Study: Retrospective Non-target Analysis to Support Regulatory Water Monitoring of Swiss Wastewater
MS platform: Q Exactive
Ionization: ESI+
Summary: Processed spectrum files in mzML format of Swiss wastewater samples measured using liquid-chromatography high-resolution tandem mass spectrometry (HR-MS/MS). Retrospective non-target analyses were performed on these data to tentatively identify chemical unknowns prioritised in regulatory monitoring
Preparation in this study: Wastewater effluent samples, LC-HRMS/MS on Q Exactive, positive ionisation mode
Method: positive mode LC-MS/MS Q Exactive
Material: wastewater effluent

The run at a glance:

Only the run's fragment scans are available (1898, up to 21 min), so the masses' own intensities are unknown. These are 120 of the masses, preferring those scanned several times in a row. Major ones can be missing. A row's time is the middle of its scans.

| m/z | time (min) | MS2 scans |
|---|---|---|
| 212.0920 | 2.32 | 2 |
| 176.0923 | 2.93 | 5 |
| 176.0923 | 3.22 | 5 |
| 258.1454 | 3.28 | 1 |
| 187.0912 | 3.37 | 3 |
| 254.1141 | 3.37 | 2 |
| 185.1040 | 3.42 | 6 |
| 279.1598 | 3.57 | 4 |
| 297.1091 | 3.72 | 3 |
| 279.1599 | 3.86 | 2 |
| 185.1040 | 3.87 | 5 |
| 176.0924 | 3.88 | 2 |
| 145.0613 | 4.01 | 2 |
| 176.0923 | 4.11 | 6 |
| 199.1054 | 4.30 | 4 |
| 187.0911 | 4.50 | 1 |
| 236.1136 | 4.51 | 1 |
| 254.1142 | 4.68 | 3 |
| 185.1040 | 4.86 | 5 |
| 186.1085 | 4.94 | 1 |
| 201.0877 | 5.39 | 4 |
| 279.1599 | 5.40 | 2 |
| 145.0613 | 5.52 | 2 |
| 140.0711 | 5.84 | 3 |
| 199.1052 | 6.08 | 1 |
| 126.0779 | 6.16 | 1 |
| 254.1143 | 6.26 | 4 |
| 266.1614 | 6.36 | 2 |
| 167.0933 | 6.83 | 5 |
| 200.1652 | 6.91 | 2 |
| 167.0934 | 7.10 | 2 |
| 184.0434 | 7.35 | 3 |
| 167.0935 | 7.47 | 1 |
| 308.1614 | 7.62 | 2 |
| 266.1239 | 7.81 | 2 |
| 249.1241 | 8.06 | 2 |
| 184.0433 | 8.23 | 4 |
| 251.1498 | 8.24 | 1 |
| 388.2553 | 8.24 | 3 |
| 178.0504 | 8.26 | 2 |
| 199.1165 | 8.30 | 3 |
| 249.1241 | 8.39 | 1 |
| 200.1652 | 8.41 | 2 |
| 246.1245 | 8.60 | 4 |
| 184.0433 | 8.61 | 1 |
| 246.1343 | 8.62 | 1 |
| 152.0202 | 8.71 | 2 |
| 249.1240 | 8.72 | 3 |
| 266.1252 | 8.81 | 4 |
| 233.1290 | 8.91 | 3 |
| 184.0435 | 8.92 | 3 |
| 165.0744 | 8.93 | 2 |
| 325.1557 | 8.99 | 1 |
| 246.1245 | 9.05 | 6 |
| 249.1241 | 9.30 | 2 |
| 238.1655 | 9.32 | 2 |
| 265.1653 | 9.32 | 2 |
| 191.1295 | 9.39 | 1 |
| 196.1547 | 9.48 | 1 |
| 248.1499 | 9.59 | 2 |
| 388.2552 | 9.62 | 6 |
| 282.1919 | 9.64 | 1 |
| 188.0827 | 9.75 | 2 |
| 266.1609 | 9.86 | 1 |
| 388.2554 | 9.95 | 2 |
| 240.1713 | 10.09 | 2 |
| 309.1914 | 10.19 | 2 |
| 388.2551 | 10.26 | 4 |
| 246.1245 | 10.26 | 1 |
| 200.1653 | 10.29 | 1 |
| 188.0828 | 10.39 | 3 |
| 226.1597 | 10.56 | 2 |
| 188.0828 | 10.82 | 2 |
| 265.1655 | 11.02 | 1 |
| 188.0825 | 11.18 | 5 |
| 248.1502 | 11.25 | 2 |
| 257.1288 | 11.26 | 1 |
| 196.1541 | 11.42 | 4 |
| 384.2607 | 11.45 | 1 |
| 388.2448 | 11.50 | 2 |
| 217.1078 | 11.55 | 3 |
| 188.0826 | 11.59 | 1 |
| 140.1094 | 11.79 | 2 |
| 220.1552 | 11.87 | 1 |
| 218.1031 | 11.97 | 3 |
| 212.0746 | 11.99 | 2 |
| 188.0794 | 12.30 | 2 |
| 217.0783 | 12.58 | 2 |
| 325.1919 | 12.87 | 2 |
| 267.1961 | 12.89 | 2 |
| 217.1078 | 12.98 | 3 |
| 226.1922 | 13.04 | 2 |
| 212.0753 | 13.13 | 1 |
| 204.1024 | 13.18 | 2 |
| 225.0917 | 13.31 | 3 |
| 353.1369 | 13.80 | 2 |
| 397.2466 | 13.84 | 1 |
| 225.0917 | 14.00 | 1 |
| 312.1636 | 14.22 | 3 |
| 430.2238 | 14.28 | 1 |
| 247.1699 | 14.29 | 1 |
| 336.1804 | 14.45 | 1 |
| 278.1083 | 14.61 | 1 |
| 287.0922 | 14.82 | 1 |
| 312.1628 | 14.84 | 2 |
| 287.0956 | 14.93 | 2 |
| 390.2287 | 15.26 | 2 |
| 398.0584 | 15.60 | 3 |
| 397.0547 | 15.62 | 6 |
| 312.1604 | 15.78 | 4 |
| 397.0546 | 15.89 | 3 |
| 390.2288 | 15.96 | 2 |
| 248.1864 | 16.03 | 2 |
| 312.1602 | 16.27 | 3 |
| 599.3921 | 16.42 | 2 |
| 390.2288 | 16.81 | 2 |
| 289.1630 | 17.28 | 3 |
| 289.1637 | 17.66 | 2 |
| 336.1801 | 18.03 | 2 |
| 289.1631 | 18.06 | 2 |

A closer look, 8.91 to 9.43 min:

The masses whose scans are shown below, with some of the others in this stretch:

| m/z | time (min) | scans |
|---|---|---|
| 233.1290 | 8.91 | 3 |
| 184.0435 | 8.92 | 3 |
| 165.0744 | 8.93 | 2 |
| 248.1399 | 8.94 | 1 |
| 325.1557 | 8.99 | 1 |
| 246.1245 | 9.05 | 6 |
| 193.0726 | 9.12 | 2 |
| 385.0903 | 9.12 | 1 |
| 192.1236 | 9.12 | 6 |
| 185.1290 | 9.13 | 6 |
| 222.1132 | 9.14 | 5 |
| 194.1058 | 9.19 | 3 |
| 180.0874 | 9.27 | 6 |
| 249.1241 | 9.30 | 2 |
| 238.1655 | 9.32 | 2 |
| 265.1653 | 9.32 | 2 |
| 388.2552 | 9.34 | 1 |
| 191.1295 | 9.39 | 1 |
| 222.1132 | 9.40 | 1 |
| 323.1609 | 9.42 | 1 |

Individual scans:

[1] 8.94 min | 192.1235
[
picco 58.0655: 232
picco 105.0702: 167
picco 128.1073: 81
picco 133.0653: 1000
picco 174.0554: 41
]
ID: Best ion formula, uncertain: C8H18NO4+. This spectrum alone may not be enough to confirm it.

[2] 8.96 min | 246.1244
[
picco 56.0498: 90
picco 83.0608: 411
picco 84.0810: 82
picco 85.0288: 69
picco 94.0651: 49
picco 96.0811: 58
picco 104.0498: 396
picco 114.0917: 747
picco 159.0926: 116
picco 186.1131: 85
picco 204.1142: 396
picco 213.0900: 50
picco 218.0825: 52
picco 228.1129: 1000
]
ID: C13H15N3O2, [M+H]+: 4-Acetamidoantipyrine or an isomer (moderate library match). CC(=O)Nc1c(C)n(C)n(-c2ccccc2)c1=O. Belongs to Azoles.
Fragment ions:
  56.0498 C3H6N+
  83.0608 C4H7N2+
  94.0651 C6H8N+
  96.0811 C6H10N+
  104.0498 C7H6N+
  159.0926 C10H11N2+ (loss of C3H5NO2)
  204.1142 C11H14N3O+ (loss of C2H2O)
  228.1129 C13H14N3O+ (loss of H2O)

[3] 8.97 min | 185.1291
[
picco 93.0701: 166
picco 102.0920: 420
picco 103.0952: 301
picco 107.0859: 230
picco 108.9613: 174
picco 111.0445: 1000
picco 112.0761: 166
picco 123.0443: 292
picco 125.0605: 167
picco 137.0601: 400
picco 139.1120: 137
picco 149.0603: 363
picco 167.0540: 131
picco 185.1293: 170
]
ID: Best ion formula, uncertain: C9H17N2O2+.
Fragment ions:
  93.0701 C7H9+ (loss of C2H8N2O2)
  102.0920 C5H12NO+ (loss of C4H5NO)
  107.0859 C8H11+ (loss of CH6N2O2)
  111.0445 C6H7O2+ (loss of C3H10N2)
  112.0761 C6H10NO+ (loss of C3H7NO)
  125.0605 C7H9O2+ (loss of C2H8N2)
  185.1293 C9H17N2O2+ (precursor)

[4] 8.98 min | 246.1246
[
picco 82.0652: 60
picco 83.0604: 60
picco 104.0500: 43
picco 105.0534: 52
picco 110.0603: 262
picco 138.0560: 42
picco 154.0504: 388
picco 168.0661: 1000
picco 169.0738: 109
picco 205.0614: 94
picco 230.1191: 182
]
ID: Ion formula C13H16N3O2+; adduct and structure open. This scan alone may not settle the call. Some main peaks are unassigned, so the spectrum may be mixed.

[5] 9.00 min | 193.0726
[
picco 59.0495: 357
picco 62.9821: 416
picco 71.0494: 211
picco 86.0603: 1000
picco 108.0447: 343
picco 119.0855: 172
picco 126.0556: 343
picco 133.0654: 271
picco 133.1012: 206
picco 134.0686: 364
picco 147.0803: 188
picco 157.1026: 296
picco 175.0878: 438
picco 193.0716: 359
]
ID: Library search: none. Formula: undetermined. Small ions: 126.0556 C6H8NO2+, 119.0855 C9H11+, 108.0447 C6H6NO+, 86.0603 C4H8NO+, 71.0494 C4H7O+, 59.0495 C3H7O+.

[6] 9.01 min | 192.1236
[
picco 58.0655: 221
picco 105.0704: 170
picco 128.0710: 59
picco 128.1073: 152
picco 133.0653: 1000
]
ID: Best ion formula, uncertain: C8H18NO4+. This spectrum alone may not be enough to confirm it.

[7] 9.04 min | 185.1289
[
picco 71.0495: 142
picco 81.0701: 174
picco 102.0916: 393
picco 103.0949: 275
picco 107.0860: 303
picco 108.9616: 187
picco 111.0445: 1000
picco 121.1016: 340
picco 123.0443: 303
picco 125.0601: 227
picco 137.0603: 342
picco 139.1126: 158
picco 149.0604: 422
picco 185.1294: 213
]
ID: Best ion formula, uncertain: C9H17N2O2+.
Fragment ions:
  71.0495 C4H7O+
  81.0701 C6H9+
  102.0916 C5H12NO+ (loss of C4H5NO)
  107.0860 C8H11+ (loss of CH6N2O2)
  111.0445 C6H7O2+ (loss of C3H10N2)
  125.0601 C7H9O2+ (loss of C2H8N2)
  185.1294 C9H17N2O2+ (precursor)

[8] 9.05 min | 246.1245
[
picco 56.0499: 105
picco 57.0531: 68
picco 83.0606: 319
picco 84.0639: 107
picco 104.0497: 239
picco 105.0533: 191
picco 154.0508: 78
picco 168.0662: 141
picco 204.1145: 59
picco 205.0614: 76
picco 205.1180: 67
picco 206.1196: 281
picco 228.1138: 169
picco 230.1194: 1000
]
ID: Ion formula C13H16N3O2+; adduct and structure open. Some main peaks are unassigned, so the spectrum may be mixed.

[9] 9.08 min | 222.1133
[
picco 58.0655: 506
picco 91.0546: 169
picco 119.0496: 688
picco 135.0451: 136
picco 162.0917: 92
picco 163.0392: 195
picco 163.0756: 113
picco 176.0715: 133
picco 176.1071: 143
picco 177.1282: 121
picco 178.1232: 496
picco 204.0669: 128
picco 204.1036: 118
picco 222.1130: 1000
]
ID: Ion formula C12H16NO3+; adduct and structure open.
Fragment ions:
  58.0655 C3H8N+
  91.0546 C7H7+
  119.0496 C8H7O+
  135.0451 C8H7O2+ (loss of C4H9NO)
  162.0917 C10H12NO+ (loss of C2H4O2)
  163.0392 C9H7O3+ (loss of C3H9N)
  163.0756 C10H11O2+ (loss of C2H5NO)
  176.0715 C10H10NO2+ (loss of C2H6O)
  176.1071 C11H14NO+ (loss of CH2O2)
  178.1232 C11H16NO+ (loss of CO2)
  222.1130 C12H16NO3+ (precursor)

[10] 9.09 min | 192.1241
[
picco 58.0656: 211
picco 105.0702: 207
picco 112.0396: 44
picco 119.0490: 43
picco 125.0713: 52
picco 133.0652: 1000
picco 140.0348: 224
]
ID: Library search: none. Formula: undetermined. Small ions: 58.0656 C3H8N+.

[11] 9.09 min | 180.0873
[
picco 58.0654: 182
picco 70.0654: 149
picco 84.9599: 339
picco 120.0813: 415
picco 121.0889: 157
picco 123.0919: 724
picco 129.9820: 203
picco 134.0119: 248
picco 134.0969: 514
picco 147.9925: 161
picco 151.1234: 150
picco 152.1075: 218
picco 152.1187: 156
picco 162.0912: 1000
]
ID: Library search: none. Formula: undetermined. Small ions: 70.0654 C4H8N+, 58.0654 C3H8N+.

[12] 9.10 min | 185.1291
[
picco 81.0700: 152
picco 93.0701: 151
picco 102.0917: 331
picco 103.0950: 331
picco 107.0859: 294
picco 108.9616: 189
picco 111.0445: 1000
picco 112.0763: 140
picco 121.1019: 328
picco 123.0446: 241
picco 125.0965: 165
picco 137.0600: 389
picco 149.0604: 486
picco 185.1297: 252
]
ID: Best ion formula, uncertain: C9H17N2O2+.
Fragment ions:
  81.0700 C6H9+
  93.0701 C7H9+ (loss of C2H8N2O2)
  102.0917 C5H12NO+ (loss of C4H5NO)
  107.0859 C8H11+ (loss of CH6N2O2)
  111.0445 C6H7O2+ (loss of C3H10N2)
  112.0763 C6H10NO+ (loss of C3H7NO)
  125.0965 C8H13O+ (loss of CH4N2O)
  185.1297 C9H17N2O2+ (precursor)

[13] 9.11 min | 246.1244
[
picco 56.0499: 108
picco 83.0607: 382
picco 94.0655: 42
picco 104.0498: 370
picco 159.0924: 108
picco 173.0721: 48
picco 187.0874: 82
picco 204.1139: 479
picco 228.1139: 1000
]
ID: 4-Acetamidoantipyrine, C13H15N3O2, [M+H]+, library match (level 2). SMILES CC(=O)Nc1c(C)n(C)n(-c2ccccc2)c1=O.
Fragment ions:
  56.0499 C3H6N+
  83.0607 C4H7N2+
  94.0655 C6H8N+
  104.0498 C7H6N+
  159.0924 C10H11N2+ (loss of C3H5NO2)
  173.0721 C10H9N2O+ (loss of C3H7NO)
  187.0874 C11H11N2O+ (loss of C2H5NO)
  204.1139 C11H14N3O+ (loss of C2H2O)
  228.1139 C13H14N3O+ (loss of H2O)

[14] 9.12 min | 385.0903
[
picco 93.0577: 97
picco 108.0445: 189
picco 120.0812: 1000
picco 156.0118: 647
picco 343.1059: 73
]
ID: Best ion formula, uncertain: C16H21N2O5S2+.
Fragment ions:
  108.0445 C6H6NO+
  120.0812 C8H10N+
  156.0118 C6H6NO2S+
Chance of each structure for C16H20N2O5S2 [M+H]+:
  4-[2-[2-(4-aminophenyl)sulfonylethoxy]ethylsulfonyl]aniline, Nc1ccc(S(=O)(=O)CCOCCS(=O)(=O)c2ccc(N)cc2)cc1, p=46%
  none of these, p=54%

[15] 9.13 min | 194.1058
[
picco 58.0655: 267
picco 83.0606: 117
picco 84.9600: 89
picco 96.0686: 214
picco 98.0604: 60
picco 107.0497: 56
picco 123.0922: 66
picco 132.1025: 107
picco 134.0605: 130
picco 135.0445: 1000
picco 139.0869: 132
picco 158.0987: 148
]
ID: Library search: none. Formula: undetermined. Small ions: 139.0869 C7H11N2O+, 123.0922 C7H11N2+, 83.0606 C4H7N2+, 58.0655 C3H8N+.

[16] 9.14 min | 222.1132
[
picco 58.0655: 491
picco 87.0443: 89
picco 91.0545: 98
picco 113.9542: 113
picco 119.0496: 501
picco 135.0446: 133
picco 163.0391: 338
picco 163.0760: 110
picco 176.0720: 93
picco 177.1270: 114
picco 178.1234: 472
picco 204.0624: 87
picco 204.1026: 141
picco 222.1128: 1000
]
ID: Ion formula C12H16NO3+; adduct and structure open.
Fragment ions:
  58.0655 C3H8N+
  87.0443 C4H7O2+
  91.0545 C7H7+
  119.0496 C8H7O+
  135.0446 C8H7O2+ (loss of C4H9NO)
  163.0391 C9H7O3+ (loss of C3H9N)
  163.0760 C10H11O2+ (loss of C2H5NO)
  176.0720 C10H10NO2+ (loss of C2H6O)
  178.1234 C11H16NO+ (loss of CO2)
  204.1026 C12H14NO2+ (loss of H2O)
  222.1128 C12H16NO3+ (precursor)

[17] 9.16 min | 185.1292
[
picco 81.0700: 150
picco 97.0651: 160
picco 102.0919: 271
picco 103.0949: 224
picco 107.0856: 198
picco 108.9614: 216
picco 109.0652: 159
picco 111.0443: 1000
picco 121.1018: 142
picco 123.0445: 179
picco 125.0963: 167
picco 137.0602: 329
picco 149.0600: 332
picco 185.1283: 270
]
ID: Best ion formula, uncertain: C9H17N2O2+.
Fragment ions:
  81.0700 C6H9+
  97.0651 C6H9O+ (loss of C3H8N2O)
  102.0919 C5H12NO+ (loss of C4H5NO)
  107.0856 C8H11+ (loss of CH6N2O2)
  109.0652 C7H9O+ (loss of C2H8N2O)
  111.0443 C6H7O2+ (loss of C3H10N2)
  125.0963 C8H13O+ (loss of CH4N2O)
  185.1283 C9H17N2O2+ (precursor)

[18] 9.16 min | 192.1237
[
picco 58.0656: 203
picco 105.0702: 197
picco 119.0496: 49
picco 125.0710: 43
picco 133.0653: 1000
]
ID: Best ion formula, uncertain: C8H18NO4+. This spectrum alone may not be enough to confirm it.

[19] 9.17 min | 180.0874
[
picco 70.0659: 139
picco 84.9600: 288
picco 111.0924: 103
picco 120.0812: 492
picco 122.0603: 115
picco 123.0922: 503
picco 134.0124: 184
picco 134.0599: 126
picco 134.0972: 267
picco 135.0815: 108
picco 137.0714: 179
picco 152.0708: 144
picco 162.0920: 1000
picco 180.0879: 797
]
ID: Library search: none. Formula: undetermined. Small ions: 137.0714 C7H9N2O+, 111.0924 C6H11N2+.

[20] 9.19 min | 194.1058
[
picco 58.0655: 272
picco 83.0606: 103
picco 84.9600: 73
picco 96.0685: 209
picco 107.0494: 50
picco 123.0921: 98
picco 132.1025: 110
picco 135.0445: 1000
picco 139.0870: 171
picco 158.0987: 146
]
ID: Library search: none. Formula: undetermined. Small ions: 139.0870 C7H11N2O+, 123.0921 C7H11N2+, 83.0606 C4H7N2+, 58.0655 C3H8N+.

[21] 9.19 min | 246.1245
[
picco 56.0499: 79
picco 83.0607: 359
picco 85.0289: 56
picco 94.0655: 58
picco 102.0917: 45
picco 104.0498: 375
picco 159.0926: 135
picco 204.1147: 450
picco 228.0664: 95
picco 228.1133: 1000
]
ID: Level 2: 4-Acetamidoantipyrine | C13H15N3O2 | [M+H]+ | CC(=O)Nc1c(C)n(C)n(-c2ccccc2)c1=O Isomers are not excluded.
Fragment ions:
  56.0499 C3H6N+
  83.0607 C4H7N2+
  94.0655 C6H8N+
  104.0498 C7H6N+
  159.0926 C10H11N2+ (loss of C3H5NO2)
  228.1133 C13H14N3O+ (loss of H2O)

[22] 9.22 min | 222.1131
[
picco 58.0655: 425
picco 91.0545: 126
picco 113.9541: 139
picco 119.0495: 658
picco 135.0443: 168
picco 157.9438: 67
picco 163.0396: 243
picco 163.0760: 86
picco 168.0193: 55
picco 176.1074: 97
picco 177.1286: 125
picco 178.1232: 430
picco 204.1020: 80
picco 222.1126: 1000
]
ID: Ion formula C12H16NO3+; adduct and structure open.
Fragment ions:
  58.0655 C3H8N+
  91.0545 C7H7+
  119.0495 C8H7O+
  135.0443 C8H7O2+ (loss of C4H9NO)
  163.0396 C9H7O3+ (loss of C3H9N)
  163.0760 C10H11O2+ (loss of C2H5NO)
  176.1074 C11H14NO+ (loss of CH2O2)
  178.1232 C11H16NO+ (loss of CO2)
  204.1020 C12H14NO2+ (loss of H2O)
  222.1126 C12H16NO3+ (precursor)

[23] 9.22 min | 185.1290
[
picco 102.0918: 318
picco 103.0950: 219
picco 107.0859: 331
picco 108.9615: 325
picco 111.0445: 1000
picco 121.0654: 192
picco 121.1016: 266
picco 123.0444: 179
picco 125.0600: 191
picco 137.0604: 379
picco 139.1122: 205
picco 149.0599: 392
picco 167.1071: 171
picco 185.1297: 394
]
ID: Best ion formula, uncertain: C9H17N2O2+.
Fragment ions:
  102.0918 C5H12NO+ (loss of C4H5NO)
  107.0859 C8H11+ (loss of CH6N2O2)
  111.0445 C6H7O2+ (loss of C3H10N2)
  121.0654 C8H9O+
  125.0600 C7H9O2+ (loss of C2H8N2)
  185.1297 C9H17N2O2+ (precursor)

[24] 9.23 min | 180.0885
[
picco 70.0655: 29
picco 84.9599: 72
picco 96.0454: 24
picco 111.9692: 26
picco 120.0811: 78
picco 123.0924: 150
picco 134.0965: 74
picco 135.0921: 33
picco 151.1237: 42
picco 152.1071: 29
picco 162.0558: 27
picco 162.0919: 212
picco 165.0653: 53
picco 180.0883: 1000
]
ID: Best ion formula, uncertain: C7H10N5O+. This spectrum alone may not be enough to confirm it.

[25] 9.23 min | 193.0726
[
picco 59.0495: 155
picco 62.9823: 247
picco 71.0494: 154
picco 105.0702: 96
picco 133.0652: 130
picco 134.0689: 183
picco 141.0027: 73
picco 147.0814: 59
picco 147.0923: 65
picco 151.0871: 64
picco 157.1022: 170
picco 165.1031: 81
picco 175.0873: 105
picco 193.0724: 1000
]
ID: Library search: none. Formula: undetermined. Small ions: 71.0494 C4H7O+, 59.0495 C3H7O+.

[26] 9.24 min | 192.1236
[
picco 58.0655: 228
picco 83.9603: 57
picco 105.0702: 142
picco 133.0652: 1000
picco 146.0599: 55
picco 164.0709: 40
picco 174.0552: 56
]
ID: Best ion formula, uncertain: C8H18NO4+. This spectrum alone may not be enough to confirm it.

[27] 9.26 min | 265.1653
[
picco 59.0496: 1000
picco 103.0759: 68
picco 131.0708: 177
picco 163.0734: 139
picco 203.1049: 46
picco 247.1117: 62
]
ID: Ion C12H25O6+, likely [M+H]+ of C12H24O6; structure open.
Fragment ions:
  59.0496 C3H7O+
  103.0759 C5H11O2+
  131.0708 C6H11O3+

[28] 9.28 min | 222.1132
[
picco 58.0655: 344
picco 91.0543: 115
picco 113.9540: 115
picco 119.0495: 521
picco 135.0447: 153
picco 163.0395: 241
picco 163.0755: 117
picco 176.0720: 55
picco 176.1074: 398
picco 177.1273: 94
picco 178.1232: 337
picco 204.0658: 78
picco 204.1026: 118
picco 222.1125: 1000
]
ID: Ion formula C12H16NO3+; adduct and structure open.
Fragment ions:
  58.0655 C3H8N+
  91.0543 C7H7+
  119.0495 C8H7O+
  135.0447 C8H7O2+ (loss of C4H9NO)
  163.0395 C9H7O3+ (loss of C3H9N)
  163.0755 C10H11O2+ (loss of C2H5NO)
  176.0720 C10H10NO2+ (loss of C2H6O)
  176.1074 C11H14NO+ (loss of CH2O2)
  178.1232 C11H16NO+ (loss of CO2)
  204.1026 C12H14NO2+ (loss of H2O)
  222.1125 C12H16NO3+ (precursor)

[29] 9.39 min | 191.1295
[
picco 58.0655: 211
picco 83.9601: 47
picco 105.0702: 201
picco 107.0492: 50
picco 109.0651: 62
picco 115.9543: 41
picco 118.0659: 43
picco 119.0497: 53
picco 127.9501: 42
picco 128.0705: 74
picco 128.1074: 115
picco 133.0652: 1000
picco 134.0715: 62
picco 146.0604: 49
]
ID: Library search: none. Formula: undetermined. Small ions: 128.1074 C7H14NO+, 58.0655 C3H8N+.

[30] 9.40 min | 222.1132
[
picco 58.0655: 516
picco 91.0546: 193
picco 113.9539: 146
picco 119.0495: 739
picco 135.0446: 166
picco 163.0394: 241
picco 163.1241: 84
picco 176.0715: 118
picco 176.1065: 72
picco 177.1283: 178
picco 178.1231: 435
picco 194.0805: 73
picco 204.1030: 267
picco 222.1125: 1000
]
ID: Ion formula C12H16NO3+; adduct and structure open.
Fragment ions:
  58.0655 C3H8N+
  91.0546 C7H7+
  119.0495 C8H7O+
  135.0446 C8H7O2+ (loss of C4H9NO)
  163.0394 C9H7O3+ (loss of C3H9N)
  176.0715 C10H10NO2+ (loss of C2H6O)
  178.1231 C11H16NO+ (loss of CO2)
  204.1030 C12H14NO2+ (loss of H2O)
  222.1125 C12H16NO3+ (precursor)

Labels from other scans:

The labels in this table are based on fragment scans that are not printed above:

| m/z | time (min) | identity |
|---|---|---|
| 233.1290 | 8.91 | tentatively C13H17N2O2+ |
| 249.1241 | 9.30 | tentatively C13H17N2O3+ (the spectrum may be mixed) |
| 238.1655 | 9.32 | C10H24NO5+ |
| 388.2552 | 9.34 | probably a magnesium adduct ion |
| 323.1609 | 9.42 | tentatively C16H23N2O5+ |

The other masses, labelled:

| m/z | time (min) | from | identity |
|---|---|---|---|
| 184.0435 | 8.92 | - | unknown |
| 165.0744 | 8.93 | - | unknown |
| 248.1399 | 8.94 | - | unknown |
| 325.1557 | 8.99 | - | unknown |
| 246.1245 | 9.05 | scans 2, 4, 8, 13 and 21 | putatively 4-Acetamidoantipyrine, C13H15N3O2 [M+H]+ |
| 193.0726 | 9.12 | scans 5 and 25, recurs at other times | unknown (perhaps background, or a peak's tail) |
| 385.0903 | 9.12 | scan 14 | tentatively C16H21N2O5S2+ |
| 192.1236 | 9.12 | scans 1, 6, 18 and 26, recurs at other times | tentatively C8H18NO4+ (perhaps background, or a peak's tail) |
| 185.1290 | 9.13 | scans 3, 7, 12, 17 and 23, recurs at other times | tentatively C9H17N2O2+ (perhaps background, or a peak's tail) |
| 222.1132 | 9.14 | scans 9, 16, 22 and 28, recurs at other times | C12H16NO3+ (perhaps background, or a peak's tail) |
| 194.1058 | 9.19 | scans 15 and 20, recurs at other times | unknown (perhaps background, or a peak's tail) |
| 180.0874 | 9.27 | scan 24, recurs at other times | tentatively C7H10N5O+ (perhaps background, or a peak's tail) |
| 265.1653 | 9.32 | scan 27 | probably C12H24O6 [M+H]+ |
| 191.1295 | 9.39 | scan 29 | unknown |
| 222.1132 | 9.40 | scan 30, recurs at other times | C12H16NO3+ (perhaps background, or a peak's tail) |